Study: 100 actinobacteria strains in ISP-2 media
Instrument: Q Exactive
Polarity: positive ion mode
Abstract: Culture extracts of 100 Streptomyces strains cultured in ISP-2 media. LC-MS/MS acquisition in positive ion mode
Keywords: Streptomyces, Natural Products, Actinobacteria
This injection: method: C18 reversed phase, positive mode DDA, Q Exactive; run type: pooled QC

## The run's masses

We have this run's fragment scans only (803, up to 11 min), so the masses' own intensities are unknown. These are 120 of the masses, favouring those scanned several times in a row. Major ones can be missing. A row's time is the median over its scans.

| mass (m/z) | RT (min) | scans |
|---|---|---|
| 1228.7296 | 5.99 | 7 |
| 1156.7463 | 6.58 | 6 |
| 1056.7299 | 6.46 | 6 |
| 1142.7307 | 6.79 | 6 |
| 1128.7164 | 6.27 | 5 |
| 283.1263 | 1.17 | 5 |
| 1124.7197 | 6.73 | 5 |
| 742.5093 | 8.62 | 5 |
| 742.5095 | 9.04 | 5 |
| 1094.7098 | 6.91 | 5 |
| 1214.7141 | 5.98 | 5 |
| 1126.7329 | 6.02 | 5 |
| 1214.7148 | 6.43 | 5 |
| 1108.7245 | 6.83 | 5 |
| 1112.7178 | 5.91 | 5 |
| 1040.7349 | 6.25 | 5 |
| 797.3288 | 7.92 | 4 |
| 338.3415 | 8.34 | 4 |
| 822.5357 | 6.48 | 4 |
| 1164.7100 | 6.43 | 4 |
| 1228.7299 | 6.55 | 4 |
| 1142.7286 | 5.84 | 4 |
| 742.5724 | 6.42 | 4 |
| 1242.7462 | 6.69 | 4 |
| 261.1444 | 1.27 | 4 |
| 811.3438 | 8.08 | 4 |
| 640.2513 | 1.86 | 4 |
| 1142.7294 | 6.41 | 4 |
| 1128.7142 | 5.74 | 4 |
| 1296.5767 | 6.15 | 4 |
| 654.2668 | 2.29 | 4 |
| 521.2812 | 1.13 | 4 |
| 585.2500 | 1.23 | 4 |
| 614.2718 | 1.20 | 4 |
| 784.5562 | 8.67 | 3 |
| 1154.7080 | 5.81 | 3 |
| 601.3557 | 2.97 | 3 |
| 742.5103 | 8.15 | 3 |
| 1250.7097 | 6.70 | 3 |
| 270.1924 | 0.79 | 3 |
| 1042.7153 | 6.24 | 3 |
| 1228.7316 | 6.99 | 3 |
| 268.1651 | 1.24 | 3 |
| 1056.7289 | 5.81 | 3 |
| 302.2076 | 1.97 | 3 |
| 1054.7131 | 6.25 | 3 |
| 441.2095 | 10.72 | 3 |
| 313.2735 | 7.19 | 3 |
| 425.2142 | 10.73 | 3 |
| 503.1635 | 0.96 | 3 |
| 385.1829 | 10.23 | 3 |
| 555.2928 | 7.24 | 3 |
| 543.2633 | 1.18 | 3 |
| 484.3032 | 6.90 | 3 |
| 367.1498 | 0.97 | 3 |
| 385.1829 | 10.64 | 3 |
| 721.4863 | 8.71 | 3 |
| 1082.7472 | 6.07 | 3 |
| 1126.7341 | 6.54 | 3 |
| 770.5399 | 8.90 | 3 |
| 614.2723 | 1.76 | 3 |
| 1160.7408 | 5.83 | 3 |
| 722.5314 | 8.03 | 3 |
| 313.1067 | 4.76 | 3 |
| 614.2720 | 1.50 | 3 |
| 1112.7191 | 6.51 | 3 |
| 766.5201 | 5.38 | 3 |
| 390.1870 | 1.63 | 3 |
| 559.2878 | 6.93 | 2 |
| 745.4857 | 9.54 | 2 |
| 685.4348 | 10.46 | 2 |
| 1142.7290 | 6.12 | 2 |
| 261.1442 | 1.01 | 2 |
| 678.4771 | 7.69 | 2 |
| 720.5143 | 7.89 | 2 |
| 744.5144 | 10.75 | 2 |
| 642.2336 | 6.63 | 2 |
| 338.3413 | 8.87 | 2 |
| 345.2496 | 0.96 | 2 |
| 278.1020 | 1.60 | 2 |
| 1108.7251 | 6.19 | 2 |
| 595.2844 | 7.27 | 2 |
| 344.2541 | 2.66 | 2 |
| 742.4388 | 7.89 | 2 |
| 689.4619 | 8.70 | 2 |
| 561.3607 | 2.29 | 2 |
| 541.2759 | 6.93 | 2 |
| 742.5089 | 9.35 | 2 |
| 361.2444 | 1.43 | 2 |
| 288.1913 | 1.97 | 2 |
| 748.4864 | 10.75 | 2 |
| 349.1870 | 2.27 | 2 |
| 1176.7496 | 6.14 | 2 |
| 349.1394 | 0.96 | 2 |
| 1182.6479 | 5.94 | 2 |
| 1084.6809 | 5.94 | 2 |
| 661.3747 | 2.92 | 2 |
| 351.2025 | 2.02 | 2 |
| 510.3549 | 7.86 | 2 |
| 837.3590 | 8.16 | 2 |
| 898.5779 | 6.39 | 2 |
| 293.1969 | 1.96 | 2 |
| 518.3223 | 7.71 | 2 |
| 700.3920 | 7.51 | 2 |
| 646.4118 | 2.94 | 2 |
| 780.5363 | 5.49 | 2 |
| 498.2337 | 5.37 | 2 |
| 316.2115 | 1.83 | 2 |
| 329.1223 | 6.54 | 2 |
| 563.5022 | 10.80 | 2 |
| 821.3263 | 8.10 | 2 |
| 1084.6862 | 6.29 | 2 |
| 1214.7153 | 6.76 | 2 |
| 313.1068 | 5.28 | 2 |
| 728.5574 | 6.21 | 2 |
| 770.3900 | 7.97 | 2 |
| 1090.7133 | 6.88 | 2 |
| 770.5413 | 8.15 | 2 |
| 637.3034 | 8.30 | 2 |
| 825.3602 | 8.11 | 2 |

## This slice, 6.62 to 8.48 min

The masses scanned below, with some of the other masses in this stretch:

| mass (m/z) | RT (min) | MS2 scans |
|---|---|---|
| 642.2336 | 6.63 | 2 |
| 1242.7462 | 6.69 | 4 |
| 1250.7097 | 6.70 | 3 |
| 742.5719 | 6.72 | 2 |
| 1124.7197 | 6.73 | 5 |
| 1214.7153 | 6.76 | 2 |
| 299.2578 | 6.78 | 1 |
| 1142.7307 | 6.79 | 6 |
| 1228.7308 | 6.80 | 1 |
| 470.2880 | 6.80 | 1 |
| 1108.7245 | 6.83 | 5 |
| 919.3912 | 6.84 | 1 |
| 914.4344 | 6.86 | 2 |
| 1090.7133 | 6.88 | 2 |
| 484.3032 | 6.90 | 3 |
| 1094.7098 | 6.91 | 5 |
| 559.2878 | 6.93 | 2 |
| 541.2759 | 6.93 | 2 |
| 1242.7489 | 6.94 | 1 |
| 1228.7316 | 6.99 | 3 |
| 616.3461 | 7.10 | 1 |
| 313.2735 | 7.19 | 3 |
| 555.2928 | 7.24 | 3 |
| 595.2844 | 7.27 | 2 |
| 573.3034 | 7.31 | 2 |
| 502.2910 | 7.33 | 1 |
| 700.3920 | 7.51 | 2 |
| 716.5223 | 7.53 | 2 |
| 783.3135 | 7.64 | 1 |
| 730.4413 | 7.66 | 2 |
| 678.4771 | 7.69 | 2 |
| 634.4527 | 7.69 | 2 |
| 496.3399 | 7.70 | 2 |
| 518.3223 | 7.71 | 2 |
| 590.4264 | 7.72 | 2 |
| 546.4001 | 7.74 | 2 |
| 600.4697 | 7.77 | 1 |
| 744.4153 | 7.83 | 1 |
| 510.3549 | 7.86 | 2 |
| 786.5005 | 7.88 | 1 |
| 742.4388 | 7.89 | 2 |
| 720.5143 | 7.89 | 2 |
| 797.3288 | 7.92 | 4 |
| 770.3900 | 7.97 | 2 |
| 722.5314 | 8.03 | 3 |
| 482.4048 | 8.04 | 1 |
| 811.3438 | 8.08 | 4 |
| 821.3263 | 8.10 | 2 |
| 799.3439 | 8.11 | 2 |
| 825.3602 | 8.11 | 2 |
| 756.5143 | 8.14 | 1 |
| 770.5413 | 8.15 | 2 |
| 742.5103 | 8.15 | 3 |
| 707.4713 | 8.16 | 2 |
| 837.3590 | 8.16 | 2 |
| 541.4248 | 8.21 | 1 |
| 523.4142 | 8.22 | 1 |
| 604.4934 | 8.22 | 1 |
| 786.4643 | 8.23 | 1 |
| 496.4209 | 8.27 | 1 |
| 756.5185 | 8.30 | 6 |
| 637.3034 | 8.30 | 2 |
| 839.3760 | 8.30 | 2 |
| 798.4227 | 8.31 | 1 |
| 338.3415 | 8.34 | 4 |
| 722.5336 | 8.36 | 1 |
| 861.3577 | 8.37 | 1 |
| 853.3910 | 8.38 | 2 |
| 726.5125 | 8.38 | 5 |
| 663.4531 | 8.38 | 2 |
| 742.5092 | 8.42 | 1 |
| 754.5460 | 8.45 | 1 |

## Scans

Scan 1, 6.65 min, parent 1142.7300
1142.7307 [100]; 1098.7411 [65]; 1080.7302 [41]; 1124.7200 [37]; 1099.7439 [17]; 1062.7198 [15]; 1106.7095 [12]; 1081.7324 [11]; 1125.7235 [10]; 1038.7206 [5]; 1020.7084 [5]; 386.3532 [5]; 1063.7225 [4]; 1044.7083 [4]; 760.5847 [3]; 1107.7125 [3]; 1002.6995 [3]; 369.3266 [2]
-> Tentatively Niphimycin, CNC(=N)NCCCC=CCCCC(C)CC(C)C1OC(=O)C(C)C(O)C=CC(C)C(O)CC(O)C(C)C(O)CCC(C)C(O)CC2(O)OC(CC(OC(=O)CC(=O)O)CC(O)CC(O)C(C)C(O)C=CC=CC1C)CC(O)C2O or a related isomer (C59H103N3O18, [M+H]+). Likely class: Macrolides and analogues.
Structure candidates for C59H103N3O18 [M+H]+, most likely first:
  Niphimycin, CNC(=N)NCCCC=CCCCC(C)CC(C)C1OC(=O)C(C)C(O)C=CC(C)C(O)CC(O)C(C)C(O)CCC(C)C(O)CC2(O)OC(CC(OC(=O)CC(=O)O)CC(O)CC(O)C(C)C(O)C=CC=CC1C)CC(O)C2O 25%
  Scopafungin, CC(CCCC=CCCCN(C)C(=N)N)CC(C)C1OC(=O)C(C)C(O)C=CC(C)C(O)C(C)C(O)C(C)C(O)CCCC(O)CC2(O)OC(CC(OC(=O)CC(=O)O)CC(O)CC(O)C(C)C(O)C=CC=CC1C)CC(O)C2O 21%
  niphimycin C, CN=C(N)NCCCC=CCCCC(C)CC(C)C1OC(=O)C(C)C(O)C=CC(C)C(O)CC(O)C(C)C(O)CCC(C)C(O)CC2(O)OC(CC(O)CC(OC(=O)CC(=O)O)CC(O)C(C)C(O)C=CC=CC1C)CC(O)C2O 11%
  something else 43%
Fragment ions:
  1142.7307 C59H104N3O18+ precursor
  1124.7200 C59H102N3O17+
  1106.7095 C59H100N3O16+
  1098.7411 C58H104N3O16+
  1080.7302 C58H102N3O15+
  1062.7198 C58H100N3O14+
  1044.7083 C58H98N3O13+
  1038.7206 C56H100N3O14+
  1020.7084 C56H98N3O13+
  1002.6995 C56H96N3O12+
  760.5847 C44H78N3O7+
  386.3532 C25H44N3+

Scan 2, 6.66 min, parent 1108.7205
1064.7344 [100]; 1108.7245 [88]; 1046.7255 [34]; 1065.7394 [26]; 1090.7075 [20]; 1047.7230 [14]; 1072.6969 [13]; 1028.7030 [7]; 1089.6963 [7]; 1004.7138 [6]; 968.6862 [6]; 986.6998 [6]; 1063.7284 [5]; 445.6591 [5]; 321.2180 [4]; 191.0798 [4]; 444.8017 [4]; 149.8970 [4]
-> Mass differences fit H2O to 1090.7075, 2 H2O to 1072.6969. No confident formula. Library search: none.

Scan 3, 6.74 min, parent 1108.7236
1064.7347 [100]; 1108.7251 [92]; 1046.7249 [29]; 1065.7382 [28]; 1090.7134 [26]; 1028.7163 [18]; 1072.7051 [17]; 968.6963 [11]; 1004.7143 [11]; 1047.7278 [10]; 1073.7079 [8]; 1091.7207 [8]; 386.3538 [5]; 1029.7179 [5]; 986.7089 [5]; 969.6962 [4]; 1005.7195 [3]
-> Mass differences fit H2O to 1090.7134, 2 H2O to 1072.7051, CO2 to 1064.7347. No confident formula. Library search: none.

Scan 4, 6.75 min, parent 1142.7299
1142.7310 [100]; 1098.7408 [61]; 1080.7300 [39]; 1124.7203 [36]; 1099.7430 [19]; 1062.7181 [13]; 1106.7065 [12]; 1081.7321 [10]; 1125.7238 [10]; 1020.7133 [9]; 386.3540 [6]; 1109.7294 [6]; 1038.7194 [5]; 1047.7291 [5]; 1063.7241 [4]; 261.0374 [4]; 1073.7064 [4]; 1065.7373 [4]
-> Tentatively Niphimycin, CNC(=N)NCCCC=CCCCC(C)CC(C)C1OC(=O)C(C)C(O)C=CC(C)C(O)CC(O)C(C)C(O)CCC(C)C(O)CC2(O)OC(CC(OC(=O)CC(=O)O)CC(O)CC(O)C(C)C(O)C=CC=CC1C)CC(O)C2O or a related isomer (C59H103N3O18, [M+H]+). Likely class: Macrolides and analogues.
Structure candidates for C59H103N3O18 [M+H]+, most likely first:
  Niphimycin, CNC(=N)NCCCC=CCCCC(C)CC(C)C1OC(=O)C(C)C(O)C=CC(C)C(O)CC(O)C(C)C(O)CCC(C)C(O)CC2(O)OC(CC(OC(=O)CC(=O)O)CC(O)CC(O)C(C)C(O)C=CC=CC1C)CC(O)C2O 25%
  Scopafungin, CC(CCCC=CCCCN(C)C(=N)N)CC(C)C1OC(=O)C(C)C(O)C=CC(C)C(O)C(C)C(O)C(C)C(O)CCCC(O)CC2(O)OC(CC(OC(=O)CC(=O)O)CC(O)CC(O)C(C)C(O)C=CC=CC1C)CC(O)C2O 21%
  niphimycin C, CN=C(N)NCCCC=CCCCC(C)CC(C)C1OC(=O)C(C)C(O)C=CC(C)C(O)CC(O)C(C)C(O)CCC(C)C(O)CC2(O)OC(CC(O)CC(OC(=O)CC(=O)O)CC(O)C(C)C(O)C=CC=CC1C)CC(O)C2O 11%
  something else 43%
Fragment ions:
  1142.7310 C59H104N3O18+ precursor
  1124.7203 C59H102N3O17+
  1106.7065 C59H100N3O16+
  1098.7408 C58H104N3O16+
  1080.7300 C58H102N3O15+
  1073.7064 C56H101N2O17+
  1062.7181 C58H100N3O14+
  1038.7194 C56H100N3O14+
  386.3540 C25H44N3+

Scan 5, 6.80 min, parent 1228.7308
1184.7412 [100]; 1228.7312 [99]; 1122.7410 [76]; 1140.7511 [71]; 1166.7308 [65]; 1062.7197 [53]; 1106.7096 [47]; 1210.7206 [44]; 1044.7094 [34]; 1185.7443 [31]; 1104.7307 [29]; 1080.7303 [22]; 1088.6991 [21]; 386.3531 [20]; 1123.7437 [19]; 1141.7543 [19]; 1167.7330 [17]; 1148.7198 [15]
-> Likely formula C62H105N3O21 ([M+H]+, ion C62H106N3O21+). Likely class: Carboxylic acids and derivatives.
Structure candidates for C62H105N3O21 [M+H]+, most likely first:
  19-O-malonylniphimycin, CNC(=N)NCCCC=CCCCC(C)CC(C)C1OC(=O)C(C)C(O)C=CC(C)C(O)CC(O)C(C)C(O)CCC(C)C(O)CC2(O)OC(CC(OC(=O)CC(=O)O)CC(O)CC(O)C(C)C(O)C=CC=CC1C)CC(OC(=O)CC(=O)O)C2O 16%
  Niphimycin D, CN=C(N)NCCCC=CCCCC(C)CC(C)C1OC(=O)C(C)C(O)C=CC(C)C(O)CC(O)C(C)C(O)CCC(C)C(O)CC2(O)OC(CC(O)CC(OC(=O)CC(=O)O)CC(O)C(C)C(O)C=CC=CC1C)CC(OC(=O)CC(=O)O)C2O 9%
  Niphimycin E, CNC(=N)NCCCC=CCCCC(C)CC(C)C1OC(=O)C(C)C(O)C=CC(C)C(O)CC(O)C(C)C(O)CCC(C)C(OC(=O)CC(=O)O)CC2(O)OC(CC(OC(=O)CC(=O)O)CC(O)CC(O)C(C)C(O)C=CC=CC1C)CC(O)C2O 4%
  CNC(=N)NCCCC=CCCCC(C)CC(C)C1OC(=O)C(C)C(O)C=CC(C)C(O)CC(O)C(C)C(O)CCC(C)C(O)CC2(O)OC(CC(OC(=O)CC(=O)O)CC(O)CC(O)C(C)C(O)C=CC=CC1C)CC(O)C2OC(=O)CC(=O)O 3%
  something else 68%
Fragment ions:
  1228.7312 C62H106N3O21+ precursor
  1210.7206 C62H104N3O20+
  1184.7412 C61H106N3O19+
  1166.7308 C61H104N3O18+
  1148.7198 C61H102N3O17+
  1140.7511 C60H106N3O17+
  1122.7410 C60H104N3O16+
  1106.7096 C59H100N3O16+
  1104.7307 C60H102N3O15+
  1088.6991 C59H98N3O15+
  1080.7303 C58H102N3O15+
  1062.7197 C58H100N3O14+
  1044.7094 C58H98N3O13+
  386.3531 C25H44N3+

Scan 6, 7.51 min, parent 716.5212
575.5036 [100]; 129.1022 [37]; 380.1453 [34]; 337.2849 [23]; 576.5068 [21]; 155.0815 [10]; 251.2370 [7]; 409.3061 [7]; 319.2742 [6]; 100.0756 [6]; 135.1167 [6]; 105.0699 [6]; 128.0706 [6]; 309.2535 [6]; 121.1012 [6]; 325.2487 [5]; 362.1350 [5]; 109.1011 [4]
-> PE 34:2, C39H74NO8P, [M+H]+; phosphatidylethanolamine by its class-specific fragments.
Fragment ions:
  575.5036 C37H67O4+
  251.2370 C17H31O+
  135.1167 C10H15+
  128.0706 C6H10NO2+
  121.1012 C9H13+
  109.1011 C8H13+
  105.0699 C8H9+
  100.0756 C5H10NO+

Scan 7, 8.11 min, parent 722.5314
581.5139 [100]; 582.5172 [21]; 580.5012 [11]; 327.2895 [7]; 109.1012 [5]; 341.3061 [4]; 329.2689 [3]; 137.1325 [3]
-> Best ion formula, uncertain: C38H77NO9P+. Likely class: Glycerophospholipids.
Fragment ions:
  581.5139 C36H69O5+
  341.3061 C21H41O3+
  327.2895 C20H39O3+
  109.1012 C8H13+

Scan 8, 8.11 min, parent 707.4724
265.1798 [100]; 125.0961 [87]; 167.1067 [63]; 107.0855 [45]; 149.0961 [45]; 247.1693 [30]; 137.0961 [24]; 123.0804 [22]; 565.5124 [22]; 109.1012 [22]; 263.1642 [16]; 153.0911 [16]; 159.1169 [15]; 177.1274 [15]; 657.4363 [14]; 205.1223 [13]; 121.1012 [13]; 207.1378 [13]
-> The ion is C40H67O10+.
Structure candidates, most likely first:
  Nigericin, COC1CC(CC2CCC(C)C(C(C)C(=O)O)O2)OC2(OC(C)(C3CCC(C)(C4OC(C5OC(O)(CO)C(C)CC5C)CC4C)O3)CC2C)C1C as [M+H-H2O]+ 20%
  COC1CC(CC2CCC(C)C(C(C)C(=O)O)O2)OC2(OC(C)(C3CCC(C)(C4OC(C5OC(C=O)C(C)CC5C)CC4C)O3)CC2C)C1C as [M+H]+ 8%
  Abierixin, COC1CC(CC(O)CCC(C)C=C(C)C(=O)O)OC2(OC(C)(C3CCC(C)(C4OC(C5OC(O)(CO)C(C)CC5C)CC4C)O3)CC2C)C1C as [M+H-H2O]+ 6%
  something else 66%
Fragment ions:
  657.4363 C39H61O8+
  265.1798 C16H25O3+
  263.1642 C16H23O3+
  247.1693 C16H23O2+
  207.1378 C13H19O2+
  205.1223 C13H17O2+
  177.1274 C12H17O+
  167.1067 C10H15O2+
  159.1169 C12H15+
  153.0911 C9H13O2+
  149.0961 C10H13O+
  137.0961 C9H13O+
  125.0961 C8H13O+
  123.0804 C8H11O+
  121.1012 C9H13+
  109.1012 C8H13+
  107.0855 C8H11+

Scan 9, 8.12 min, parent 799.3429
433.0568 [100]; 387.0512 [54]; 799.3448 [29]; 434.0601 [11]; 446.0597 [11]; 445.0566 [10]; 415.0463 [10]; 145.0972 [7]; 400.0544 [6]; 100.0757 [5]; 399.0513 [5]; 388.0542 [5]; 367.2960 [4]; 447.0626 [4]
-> By mass alone: 145.0972 C6H13N2O2+, 100.0757 C5H10NO+. No confident formula. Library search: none.

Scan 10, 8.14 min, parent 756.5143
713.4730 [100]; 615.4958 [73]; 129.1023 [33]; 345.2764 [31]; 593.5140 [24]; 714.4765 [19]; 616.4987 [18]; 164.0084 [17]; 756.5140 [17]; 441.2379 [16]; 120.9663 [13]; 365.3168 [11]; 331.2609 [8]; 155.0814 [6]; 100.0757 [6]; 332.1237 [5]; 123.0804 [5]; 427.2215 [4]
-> Likely the lipid PE 34:1;O (C39H76NO9P, [M+Na]+).
Fragment ions:
  756.5140 C39H76NNaO9P+ precursor
  713.4730 C37H71NaO9P+
  615.4958 C37H68NaO5+
  593.5140 C37H69O5+
  441.2379 C21H39NaO6P+
  427.2215 C20H37NaO6P+
  345.2764 C21H38NaO2+
  332.1237 C12H24NNaO6P+
  331.2609 C20H36NaO2+
  164.0084 C2H8NNaO4P+
  123.0804 C8H11O+
  100.0757 C5H10NO+

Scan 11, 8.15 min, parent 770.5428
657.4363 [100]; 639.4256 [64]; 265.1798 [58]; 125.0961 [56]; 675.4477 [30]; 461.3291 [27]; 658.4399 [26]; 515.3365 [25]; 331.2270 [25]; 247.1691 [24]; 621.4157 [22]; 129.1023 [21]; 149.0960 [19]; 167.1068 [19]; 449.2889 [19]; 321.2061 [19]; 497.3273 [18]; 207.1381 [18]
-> Likely formula C42H72O11 ([M+NH4]+, ion C42H76NO11+).
Fragment ions:
  675.4477 C39H63O9+
  657.4363 C39H61O8+
  639.4256 C39H59O7+
  449.2889 C26H41O6+
  331.2270 C21H31O3+
  321.2061 C19H29O4+
  265.1798 C16H25O3+
  247.1691 C16H23O2+
  207.1381 C13H19O2+
  167.1068 C10H15O2+
  149.0960 C10H13O+
  125.0961 C8H13O+

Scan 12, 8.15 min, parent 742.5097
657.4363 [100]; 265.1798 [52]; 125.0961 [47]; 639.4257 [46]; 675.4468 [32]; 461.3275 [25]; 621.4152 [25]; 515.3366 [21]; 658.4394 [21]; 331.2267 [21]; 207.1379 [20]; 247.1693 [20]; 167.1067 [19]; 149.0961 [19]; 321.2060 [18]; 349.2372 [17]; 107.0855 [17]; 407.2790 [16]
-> Tentatively Nigericin, COC1CC(CC2CCC(C)C(C(C)C(=O)O)O2)OC2(OC(C)(C3CCC(C)(C4OC(C5OC(O)(CO)C(C)CC5C)CC4C)O3)CC2C)C1C (C40H68O11, [M+NH4]+).
Structure candidates for C40H68O11 [M+NH4]+, most likely first:
  Nigericin, COC1CC(CC2CCC(C)C(C(C)C(=O)O)O2)OC2(OC(C)(C3CCC(C)(C4OC(C5OC(O)(CO)C(C)CC5C)CC4C)O3)CC2C)C1C 53%
  Abierixin, COC1CC(CC(O)CCC(C)C=C(C)C(=O)O)OC2(OC(C)(C3CCC(C)(C4OC(C5OC(O)(CO)C(C)CC5C)CC4C)O3)CC2C)C1C 14%
  something else 33%
Fragment ions:
  675.4468 C39H63O9+
  657.4363 C39H61O8+
  639.4257 C39H59O7+
  461.3275 C28H45O5+
  407.2790 C24H39O5+
  349.2372 C21H33O4+
  331.2267 C21H31O3+
  321.2060 C19H29O4+
  265.1798 C16H25O3+
  247.1693 C16H23O2+
  207.1379 C13H19O2+
  167.1067 C10H15O2+
  149.0961 C10H13O+
  125.0961 C8H13O+
  107.0855 C8H11+

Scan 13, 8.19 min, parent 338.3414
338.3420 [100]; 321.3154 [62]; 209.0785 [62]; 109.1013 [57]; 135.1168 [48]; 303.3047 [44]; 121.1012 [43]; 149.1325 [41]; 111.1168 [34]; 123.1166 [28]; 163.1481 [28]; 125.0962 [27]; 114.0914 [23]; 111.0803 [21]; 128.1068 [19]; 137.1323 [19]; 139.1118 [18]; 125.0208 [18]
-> A weak lead: FA 22:1 amide, C22H43NO, [M+H]+.
Fragment ions:
  338.3420 C22H44NO+ precursor
  321.3154 C22H41O+
  303.3047 C22H39+
  163.1481 C12H19+
  149.1325 C11H17+
  139.1118 C9H15O+
  137.1323 C10H17+
  135.1168 C10H15+
  128.1068 C7H14NO+
  125.0962 C8H13O+
  123.1166 C9H15+
  121.1012 C9H13+
  114.0914 C6H12NO+
  111.1168 C8H15+
  111.0803 C7H11O+
  109.1013 C8H13+

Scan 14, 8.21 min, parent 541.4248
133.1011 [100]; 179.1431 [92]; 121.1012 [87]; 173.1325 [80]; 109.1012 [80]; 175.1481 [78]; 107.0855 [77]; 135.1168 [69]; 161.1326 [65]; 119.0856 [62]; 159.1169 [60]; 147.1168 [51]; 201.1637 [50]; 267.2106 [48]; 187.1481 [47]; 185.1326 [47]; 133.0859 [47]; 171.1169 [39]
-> Best ion formula, uncertain: C35H57O4+.
Fragment ions:
  267.2106 C20H27+
  201.1637 C15H21+
  187.1481 C14H19+
  185.1326 C14H17+
  179.1431 C12H19O+
  175.1481 C13H19+
  173.1325 C13H17+
  171.1169 C13H15+
  161.1326 C12H17+
  159.1169 C12H15+
  147.1168 C11H15+
  135.1168 C10H15+
  133.1011 C10H13+
  121.1012 C9H13+
  119.0856 C9H11+
  109.1012 C8H13+
  107.0855 C8H11+

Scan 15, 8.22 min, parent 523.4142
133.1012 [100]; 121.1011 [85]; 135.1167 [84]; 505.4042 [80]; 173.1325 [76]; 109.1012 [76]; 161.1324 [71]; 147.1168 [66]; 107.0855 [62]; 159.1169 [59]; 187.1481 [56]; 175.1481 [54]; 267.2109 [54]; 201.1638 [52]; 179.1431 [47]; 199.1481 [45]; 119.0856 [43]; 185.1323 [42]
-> The ion is C35H55O3+.
Fragment ions:
  505.4042 C35H53O2+
  267.2109 C20H27+
  201.1638 C15H21+
  199.1481 C15H19+
  187.1481 C14H19+
  185.1323 C14H17+
  179.1431 C12H19O+
  175.1481 C13H19+
  173.1325 C13H17+
  161.1324 C12H17+
  159.1169 C12H15+
  147.1168 C11H15+
  135.1167 C10H15+
  133.1012 C10H13+
  121.1011 C9H13+
  119.0856 C9H11+
  109.1012 C8H13+
  107.0855 C8H11+

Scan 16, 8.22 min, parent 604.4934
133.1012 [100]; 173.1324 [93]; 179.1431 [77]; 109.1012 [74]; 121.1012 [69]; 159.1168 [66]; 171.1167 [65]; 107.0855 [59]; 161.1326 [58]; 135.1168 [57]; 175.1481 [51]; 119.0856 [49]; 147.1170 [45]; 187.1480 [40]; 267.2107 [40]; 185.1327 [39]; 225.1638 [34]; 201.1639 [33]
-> Best ion formula, uncertain: C37H66NO5+.
Fragment ions:
  267.2107 C20H27+
  225.1638 C17H21+
  201.1639 C15H21+
  187.1480 C14H19+
  185.1327 C14H17+
  179.1431 C12H19O+
  175.1481 C13H19+
  173.1324 C13H17+
  171.1167 C13H15+
  161.1326 C12H17+
  159.1168 C12H15+
  147.1170 C11H15+
  135.1168 C10H15+
  133.1012 C10H13+
  121.1012 C9H13+
  119.0856 C9H11+
  109.1012 C8H13+
  107.0855 C8H11+

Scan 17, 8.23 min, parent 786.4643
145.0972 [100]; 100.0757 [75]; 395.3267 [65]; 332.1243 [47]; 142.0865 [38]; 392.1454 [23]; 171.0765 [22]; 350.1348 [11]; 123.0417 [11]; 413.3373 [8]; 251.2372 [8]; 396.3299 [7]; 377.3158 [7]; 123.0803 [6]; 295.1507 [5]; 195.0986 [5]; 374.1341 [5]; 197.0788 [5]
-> Likely formula C41H63N5O10 ([M+H]+, ion C41H64N5O10+). Likely class: Carboxylic acids and derivatives.
Structure candidates for C41H63N5O10 [M+H]+, most likely first:
  Nocardimicin D, CCCCCCCCCCCCCC(OC(=O)C(CCCCN(O)C(C)=O)NC(=O)c1coc(-c2ccccc2O)n1)C(C)C(=O)NC1CCCCN(O)C1=O 44%
  something else 56%
Fragment ions:
  413.3373 C23H45N2O4+
  395.3267 C23H43N2O3+
  392.1454 C18H22N3O7+
  377.3158 C23H41N2O2+
  374.1341 C18H20N3O6+
  350.1348 C16H20N3O6+
  332.1243 C16H18N3O5+
  295.1507 C11H23N2O7+
  251.2372 C17H31O+
  171.0765 C7H11N2O3+
  145.0972 C6H13N2O2+
  142.0865 C7H12NO2+
  123.0803 C8H11O+
  123.0417 C5H5N3O+•
  100.0757 C5H10NO+

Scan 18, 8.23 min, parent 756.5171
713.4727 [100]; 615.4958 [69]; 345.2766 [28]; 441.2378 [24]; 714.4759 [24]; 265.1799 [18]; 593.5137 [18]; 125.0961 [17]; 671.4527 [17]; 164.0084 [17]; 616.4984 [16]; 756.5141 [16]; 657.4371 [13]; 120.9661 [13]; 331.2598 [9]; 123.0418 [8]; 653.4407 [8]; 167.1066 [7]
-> A weak lead: PE 34:1;O, C39H76NO9P, [M+Na]+. A better scan would help confirm this.
Fragment ions:
  756.5141 C39H76NNaO9P+ precursor
  713.4727 C37H71NaO9P+
  615.4958 C37H68NaO5+
  593.5137 C37H69O5+
  441.2378 C21H39NaO6P+
  345.2766 C21H38NaO2+
  331.2598 C20H36NaO2+
  265.1799 C16H25O3+
  167.1066 C10H15O2+
  164.0084 C2H8NNaO4P+
  125.0961 C8H13O+
  123.0418 C5H8NaO2+

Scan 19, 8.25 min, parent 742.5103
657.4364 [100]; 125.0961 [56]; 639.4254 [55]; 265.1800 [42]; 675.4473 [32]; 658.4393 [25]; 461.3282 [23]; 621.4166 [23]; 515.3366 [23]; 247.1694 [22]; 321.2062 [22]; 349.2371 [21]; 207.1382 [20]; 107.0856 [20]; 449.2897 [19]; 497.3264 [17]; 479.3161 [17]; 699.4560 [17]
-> Tentatively Nigericin, COC1CC(CC2CCC(C)C(C(C)C(=O)O)O2)OC2(OC(C)(C3CCC(C)(C4OC(C5OC(O)(CO)C(C)CC5C)CC4C)O3)CC2C)C1C (C40H68O11, [M+NH4]+).
Structure candidates for C40H68O11 [M+NH4]+, most likely first:
  Nigericin, COC1CC(CC2CCC(C)C(C(C)C(=O)O)O2)OC2(OC(C)(C3CCC(C)(C4OC(C5OC(O)(CO)C(C)CC5C)CC4C)O3)CC2C)C1C 52%
  Abierixin, COC1CC(CC(O)CCC(C)C=C(C)C(=O)O)OC2(OC(C)(C3CCC(C)(C4OC(C5OC(O)(CO)C(C)CC5C)CC4C)O3)CC2C)C1C 14%
  something else 34%
Fragment ions:
  699.4560 C37H65NO11+•
  675.4473 C39H63O9+
  657.4364 C39H61O8+
  639.4254 C39H59O7+
  449.2897 C26H41O6+
  349.2371 C21H33O4+
  321.2062 C19H29O4+
  265.1800 C16H25O3+
  247.1694 C16H23O2+
  207.1382 C13H19O2+
  125.0961 C8H13O+
  107.0856 C8H11+

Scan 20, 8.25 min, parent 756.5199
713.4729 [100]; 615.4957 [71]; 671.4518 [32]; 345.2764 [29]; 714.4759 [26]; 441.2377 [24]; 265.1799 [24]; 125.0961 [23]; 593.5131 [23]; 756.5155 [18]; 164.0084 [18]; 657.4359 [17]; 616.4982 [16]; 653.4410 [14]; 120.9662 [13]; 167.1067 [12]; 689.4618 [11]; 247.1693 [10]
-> By mass alone: 167.1067 C10H15O2+, 125.0961 C8H13O+. No confident formula. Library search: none.

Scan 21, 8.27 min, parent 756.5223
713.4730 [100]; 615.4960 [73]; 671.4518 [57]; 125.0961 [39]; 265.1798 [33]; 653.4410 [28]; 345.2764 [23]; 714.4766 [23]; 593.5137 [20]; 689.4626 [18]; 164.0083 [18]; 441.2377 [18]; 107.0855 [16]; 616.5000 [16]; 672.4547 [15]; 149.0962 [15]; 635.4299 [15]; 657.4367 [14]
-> Best ion formula, uncertain: C41H74NO11+. A better scan would help confirm this.
Fragment ions:
  713.4730 C38H67NO11+•
  689.4626 C40H65O9+
  671.4518 C40H63O8+
  657.4367 C39H61O8+
  653.4410 C40H61O7+
  593.5137 C37H69O5+
  265.1798 C16H25O3+
  149.0962 C10H13O+
  125.0961 C8H13O+
  107.0855 C8H11+

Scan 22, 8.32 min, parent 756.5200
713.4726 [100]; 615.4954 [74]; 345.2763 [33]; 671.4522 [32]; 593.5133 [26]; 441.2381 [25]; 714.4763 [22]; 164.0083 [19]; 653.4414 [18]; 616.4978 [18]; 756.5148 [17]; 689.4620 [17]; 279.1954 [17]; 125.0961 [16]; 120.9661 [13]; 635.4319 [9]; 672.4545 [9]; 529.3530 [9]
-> By mass alone: 125.0961 C8H13O+. No confident formula. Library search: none.

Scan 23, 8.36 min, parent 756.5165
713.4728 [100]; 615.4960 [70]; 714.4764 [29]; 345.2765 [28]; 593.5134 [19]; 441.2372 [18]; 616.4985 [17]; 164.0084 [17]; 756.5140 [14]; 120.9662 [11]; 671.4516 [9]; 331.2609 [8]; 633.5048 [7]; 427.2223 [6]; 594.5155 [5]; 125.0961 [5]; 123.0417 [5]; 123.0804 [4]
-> Likely the lipid PE 34:1;O (C39H76NO9P, [M+Na]+).
Fragment ions:
  756.5140 C39H76NNaO9P+ precursor
  713.4728 C37H71NaO9P+
  633.5048 C37H70NaO6+
  615.4960 C37H68NaO5+
  441.2372 C21H39NaO6P+
  427.2223 C20H37NaO6P+
  345.2765 C21H38NaO2+
  331.2609 C20H36NaO2+
  164.0084 C2H8NNaO4P+
  125.0961 C8H13O+
  123.0417 C5H8NaO2+

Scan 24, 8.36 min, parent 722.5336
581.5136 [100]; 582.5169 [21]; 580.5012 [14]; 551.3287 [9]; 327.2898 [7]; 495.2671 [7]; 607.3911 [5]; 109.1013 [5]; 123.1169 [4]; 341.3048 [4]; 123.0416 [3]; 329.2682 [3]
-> Best ion formula, uncertain: C38H77NO9P+. Likely class: Glycerophospholipids.
Fragment ions:
  581.5136 C36H69O5+
  327.2898 C20H39O3+
  123.1169 C9H15+
  109.1013 C8H13+

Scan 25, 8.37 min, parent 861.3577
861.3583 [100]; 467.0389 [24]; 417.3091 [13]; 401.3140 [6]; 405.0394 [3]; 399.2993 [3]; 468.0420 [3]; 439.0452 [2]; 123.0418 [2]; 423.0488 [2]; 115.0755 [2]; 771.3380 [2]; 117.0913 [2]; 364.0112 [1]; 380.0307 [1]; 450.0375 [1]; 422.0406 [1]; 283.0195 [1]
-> By mass alone: 117.0913 C6H13O2+, 115.0755 C6H11O2+. No confident formula. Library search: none.

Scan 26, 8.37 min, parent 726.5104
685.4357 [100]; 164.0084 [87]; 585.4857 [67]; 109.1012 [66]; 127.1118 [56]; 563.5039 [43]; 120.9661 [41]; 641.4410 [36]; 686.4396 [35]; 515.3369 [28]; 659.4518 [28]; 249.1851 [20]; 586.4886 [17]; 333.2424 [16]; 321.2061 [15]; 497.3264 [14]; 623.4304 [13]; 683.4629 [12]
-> By mass alone: 127.1118 C8H15O+, 109.1012 C8H13+. No confident formula. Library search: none.

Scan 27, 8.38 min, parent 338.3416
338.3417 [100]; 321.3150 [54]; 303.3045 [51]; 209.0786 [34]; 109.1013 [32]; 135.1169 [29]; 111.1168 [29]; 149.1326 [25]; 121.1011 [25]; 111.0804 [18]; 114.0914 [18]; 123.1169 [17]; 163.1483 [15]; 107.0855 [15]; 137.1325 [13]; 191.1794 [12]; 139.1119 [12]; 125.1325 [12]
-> A weak lead: FA 22:1 amide, C22H43NO, [M+H]+.
Fragment ions:
  338.3417 C22H44NO+ precursor
  321.3150 C22H41O+
  303.3045 C22H39+
  163.1483 C12H19+
  149.1326 C11H17+
  139.1119 C9H15O+
  137.1325 C10H17+
  135.1169 C10H15+
  125.1325 C9H17+
  123.1169 C9H15+
  121.1011 C9H13+
  114.0914 C6H12NO+
  111.1168 C8H15+
  111.0804 C7H11O+
  109.1013 C8H13+
  107.0855 C8H11+

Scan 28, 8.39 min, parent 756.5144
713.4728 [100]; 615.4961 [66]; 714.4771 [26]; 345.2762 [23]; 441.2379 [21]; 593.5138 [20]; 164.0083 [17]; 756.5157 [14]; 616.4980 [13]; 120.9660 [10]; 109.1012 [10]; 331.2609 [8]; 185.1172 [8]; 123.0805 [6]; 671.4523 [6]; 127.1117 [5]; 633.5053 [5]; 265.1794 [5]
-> Likely the lipid PE 34:1;O (C39H76NO9P, [M+Na]+).
Fragment ions:
  756.5157 C39H76NNaO9P+ precursor
  713.4728 C37H71NaO9P+
  633.5053 C37H70NaO6+
  615.4961 C37H68NaO5+
  593.5138 C37H69O5+
  441.2379 C21H39NaO6P+
  345.2762 C21H38NaO2+
  331.2609 C20H36NaO2+
  265.1794 C16H25O3+
  185.1172 C10H17O3+
  164.0083 C2H8NNaO4P+
  127.1117 C8H15O+
  123.0805 C8H11O+
  109.1012 C8H13+

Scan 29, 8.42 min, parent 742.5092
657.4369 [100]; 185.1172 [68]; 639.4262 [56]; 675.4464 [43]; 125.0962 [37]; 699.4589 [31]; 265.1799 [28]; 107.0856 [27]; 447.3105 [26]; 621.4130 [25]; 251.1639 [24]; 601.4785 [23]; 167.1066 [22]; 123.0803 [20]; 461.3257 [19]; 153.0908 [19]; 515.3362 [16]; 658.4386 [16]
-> [M+NH4]+ of C40H68O11; probably Nigericin, COC1CC(CC2CCC(C)C(C(C)C(=O)O)O2)OC2(OC(C)(C3CCC(C)(C4OC(C5OC(O)(CO)C(C)CC5C)CC4C)O3)CC2C)C1C or a near isomer. A better scan would help confirm this.
Structure candidates for C40H68O11 [M+NH4]+, most likely first:
  Nigericin, COC1CC(CC2CCC(C)C(C(C)C(=O)O)O2)OC2(OC(C)(C3CCC(C)(C4OC(C5OC(O)(CO)C(C)CC5C)CC4C)O3)CC2C)C1C 21%
  Abierixin, COC1CC(CC(O)CCC(C)C=C(C)C(=O)O)OC2(OC(C)(C3CCC(C)(C4OC(C5OC(O)(CO)C(C)CC5C)CC4C)O3)CC2C)C1C 8%
  COC(=O)C(C)C1OC(CC2CC(O)C(C)C3(O2)OC(C)(C2CCC(C)(C4OC(C5OC(O)(CO)C(C)CC5C)CC4C)O2)CC3C)CCC1C (in silico) 3%
  something else 68%
Fragment ions:
  675.4464 C39H63O9+
  657.4369 C39H61O8+
  639.4262 C39H59O7+
  461.3257 C28H45O5+
  447.3105 C27H43O5+
  265.1799 C16H25O3+
  251.1639 C15H23O3+
  185.1172 C10H17O3+
  167.1066 C10H15O2+
  153.0908 C9H13O2+
  125.0962 C8H13O+
  123.0803 C8H11O+
  107.0856 C8H11+

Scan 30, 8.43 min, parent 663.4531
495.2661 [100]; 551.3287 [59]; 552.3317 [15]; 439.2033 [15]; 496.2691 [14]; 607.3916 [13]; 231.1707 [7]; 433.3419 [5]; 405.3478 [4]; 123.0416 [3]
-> Likely Tris(2,4-di-tert-butylphenyl)phosphate, CC(C)(C)c1ccc(OP(=O)(Oc2ccc(C(C)(C)C)cc2C(C)(C)C)Oc2ccc(C(C)(C)C)cc2C(C)(C)C)c(C(C)(C)C)c1 (C42H63O4P, [M+H]+).
Structure candidates for C42H63O4P [M+H]+, most likely first:
  Tris(2,4-di-tert-butylphenyl)phosphate, CC(C)(C)c1ccc(OP(=O)(Oc2ccc(C(C)(C)C)cc2C(C)(C)C)Oc2ccc(C(C)(C)C)cc2C(C)(C)C)c(C(C)(C)C)c1 81%
  something else 19%
Fragment ions:
  607.3916 C38H56O4P+
  551.3287 C34H48O4P+
  495.2661 C30H40O4P+
  439.2033 C26H32O4P+
  405.3478 C23H50O3P+

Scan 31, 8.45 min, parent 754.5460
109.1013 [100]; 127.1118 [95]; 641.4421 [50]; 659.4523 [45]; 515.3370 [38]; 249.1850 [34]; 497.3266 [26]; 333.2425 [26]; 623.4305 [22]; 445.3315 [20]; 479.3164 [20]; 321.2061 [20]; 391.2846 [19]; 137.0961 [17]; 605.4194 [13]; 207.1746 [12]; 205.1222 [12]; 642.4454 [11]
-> Likely formula C42H72O10 ([M+NH4]+, ion C42H76NO10+).
Fragment ions:
  659.4523 C39H63O8+
  641.4421 C39H61O7+
  623.4305 C39H59O6+
  445.3315 C28H45O4+
  391.2846 C24H39O4+
  333.2425 C21H33O3+
  321.2061 C19H29O4+
  249.1850 C16H25O2+
  207.1746 C14H23O+
  205.1222 C13H17O2+
  137.0961 C9H13O+
  127.1118 C8H15O+
  109.1013 C8H13+

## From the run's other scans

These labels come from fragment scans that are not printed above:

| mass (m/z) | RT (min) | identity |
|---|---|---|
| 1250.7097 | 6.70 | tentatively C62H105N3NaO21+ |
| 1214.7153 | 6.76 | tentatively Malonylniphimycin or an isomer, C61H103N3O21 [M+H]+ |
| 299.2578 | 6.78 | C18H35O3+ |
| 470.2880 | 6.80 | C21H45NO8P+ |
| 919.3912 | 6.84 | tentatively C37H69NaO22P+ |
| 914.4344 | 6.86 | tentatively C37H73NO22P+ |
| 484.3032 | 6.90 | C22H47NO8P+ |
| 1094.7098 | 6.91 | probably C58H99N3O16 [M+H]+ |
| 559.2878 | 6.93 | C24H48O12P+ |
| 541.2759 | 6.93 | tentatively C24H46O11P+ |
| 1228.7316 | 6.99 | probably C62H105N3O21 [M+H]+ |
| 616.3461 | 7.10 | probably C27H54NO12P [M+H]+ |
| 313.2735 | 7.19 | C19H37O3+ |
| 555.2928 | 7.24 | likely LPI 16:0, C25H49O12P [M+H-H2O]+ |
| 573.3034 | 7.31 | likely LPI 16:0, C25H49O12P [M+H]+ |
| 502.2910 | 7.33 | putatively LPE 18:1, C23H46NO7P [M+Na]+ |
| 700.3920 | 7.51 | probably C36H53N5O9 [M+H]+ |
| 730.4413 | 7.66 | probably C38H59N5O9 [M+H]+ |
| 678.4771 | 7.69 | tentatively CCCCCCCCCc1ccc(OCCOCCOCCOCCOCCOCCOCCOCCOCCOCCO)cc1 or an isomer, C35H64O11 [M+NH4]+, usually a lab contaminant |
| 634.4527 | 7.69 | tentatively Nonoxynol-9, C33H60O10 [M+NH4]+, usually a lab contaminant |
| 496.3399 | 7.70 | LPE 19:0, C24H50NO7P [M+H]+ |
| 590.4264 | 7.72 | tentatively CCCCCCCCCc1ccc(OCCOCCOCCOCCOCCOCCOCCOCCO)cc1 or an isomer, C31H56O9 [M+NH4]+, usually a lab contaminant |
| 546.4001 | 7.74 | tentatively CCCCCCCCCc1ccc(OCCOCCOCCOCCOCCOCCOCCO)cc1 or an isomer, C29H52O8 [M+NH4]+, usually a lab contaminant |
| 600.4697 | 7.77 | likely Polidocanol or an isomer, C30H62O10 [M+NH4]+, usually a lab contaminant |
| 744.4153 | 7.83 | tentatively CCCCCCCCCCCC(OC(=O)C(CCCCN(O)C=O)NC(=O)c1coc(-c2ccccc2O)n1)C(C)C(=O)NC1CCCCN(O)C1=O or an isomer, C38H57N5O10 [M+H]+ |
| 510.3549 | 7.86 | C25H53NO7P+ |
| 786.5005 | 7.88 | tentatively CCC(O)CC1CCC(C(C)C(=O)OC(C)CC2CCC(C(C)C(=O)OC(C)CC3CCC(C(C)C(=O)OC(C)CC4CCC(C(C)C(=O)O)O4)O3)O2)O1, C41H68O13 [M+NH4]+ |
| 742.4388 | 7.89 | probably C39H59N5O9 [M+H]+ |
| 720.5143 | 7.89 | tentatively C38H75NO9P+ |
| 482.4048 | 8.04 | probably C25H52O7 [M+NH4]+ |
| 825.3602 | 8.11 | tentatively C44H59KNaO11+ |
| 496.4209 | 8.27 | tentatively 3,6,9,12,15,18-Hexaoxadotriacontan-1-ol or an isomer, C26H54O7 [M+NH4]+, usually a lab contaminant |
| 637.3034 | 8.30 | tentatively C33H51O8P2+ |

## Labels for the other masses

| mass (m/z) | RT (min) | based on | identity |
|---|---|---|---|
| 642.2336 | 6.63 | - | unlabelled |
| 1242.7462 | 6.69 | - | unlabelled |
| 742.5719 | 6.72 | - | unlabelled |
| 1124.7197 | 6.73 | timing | probably [M+H-H2O]+ of the molecule that gives 1142.7307 (tentatively Niphimycin or an isomer) |
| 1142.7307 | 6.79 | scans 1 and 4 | tentatively Niphimycin or an isomer, C59H103N3O18 [M+H]+ |
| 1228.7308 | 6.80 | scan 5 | probably C62H105N3O21 [M+H]+ |
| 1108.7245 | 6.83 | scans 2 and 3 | unlabelled |
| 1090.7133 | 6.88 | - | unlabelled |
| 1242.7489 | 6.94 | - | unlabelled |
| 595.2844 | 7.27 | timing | probably [M+Na]+ of the molecule that gives 573.3034 (likely LPI 16:0) |
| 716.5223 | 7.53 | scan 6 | PE 34:2, C39H74NO8P [M+H]+ |
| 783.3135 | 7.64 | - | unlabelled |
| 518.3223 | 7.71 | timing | probably [M+Na]+ of the molecule that gives 496.3399 (LPE 19:0) |
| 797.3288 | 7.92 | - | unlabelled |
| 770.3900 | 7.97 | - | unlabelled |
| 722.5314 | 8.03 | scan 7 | tentatively C38H77NO9P+ |
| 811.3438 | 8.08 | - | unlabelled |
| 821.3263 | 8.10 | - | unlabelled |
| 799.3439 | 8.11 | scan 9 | unlabelled |
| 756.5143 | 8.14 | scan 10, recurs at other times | likely PE 34:1;O, C39H76NO9P [M+Na]+ (perhaps background, or a peak's tail) |
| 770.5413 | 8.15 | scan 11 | probably C42H72O11 [M+NH4]+ |
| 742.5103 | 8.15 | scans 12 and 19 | tentatively Nigericin, C40H68O11 [M+NH4]+ |
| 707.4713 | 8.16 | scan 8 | C40H67O10+ |
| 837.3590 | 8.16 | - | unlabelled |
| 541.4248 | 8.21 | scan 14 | tentatively C35H57O4+ |
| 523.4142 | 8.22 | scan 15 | C35H55O3+ |
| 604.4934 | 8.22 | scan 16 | tentatively C37H66NO5+ |
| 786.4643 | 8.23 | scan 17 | probably C41H63N5O10 [M+H]+ |
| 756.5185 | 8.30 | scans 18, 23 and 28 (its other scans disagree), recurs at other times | likely PE 34:1;O, C39H76NO9P [M+Na]+ (perhaps background, or a peak's tail) |
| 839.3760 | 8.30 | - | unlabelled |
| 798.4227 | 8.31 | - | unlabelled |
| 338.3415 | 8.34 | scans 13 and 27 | tentatively FA 22:1 amide, C22H43NO [M+H]+, usually a lab contaminant |
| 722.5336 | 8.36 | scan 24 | tentatively C38H77NO9P+ |
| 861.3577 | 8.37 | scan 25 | unlabelled |
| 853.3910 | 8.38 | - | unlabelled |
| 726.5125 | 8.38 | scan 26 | unlabelled |
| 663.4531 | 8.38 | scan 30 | likely Tris(2,4-di-tert-butylphenyl)phosphate, C42H63O4P [M+H]+, usually a lab contaminant |
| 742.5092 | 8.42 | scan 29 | likely Nigericin or an isomer, C40H68O11 [M+NH4]+ |
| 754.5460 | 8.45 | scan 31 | probably C42H72O10 [M+NH4]+ |

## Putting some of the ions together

- At 6.79 min, 2 masses probably come from one molecule, tentatively Niphimycin or an isomer (C59H103N3O18): 1142.7307 [M+H]+ and 1124.7197 [M+H-H2O]+.
- At 7.31 min, 2 masses probably come from one molecule, likely LPI 16:0 (C25H49O12P): 573.3034 [M+H]+ and 595.2844 [M+Na]+.
- At 7.70 min, 2 masses probably come from one molecule, LPE 19:0 (C24H50NO7P): 496.3399 [M+H]+ and 518.3223 [M+Na]+.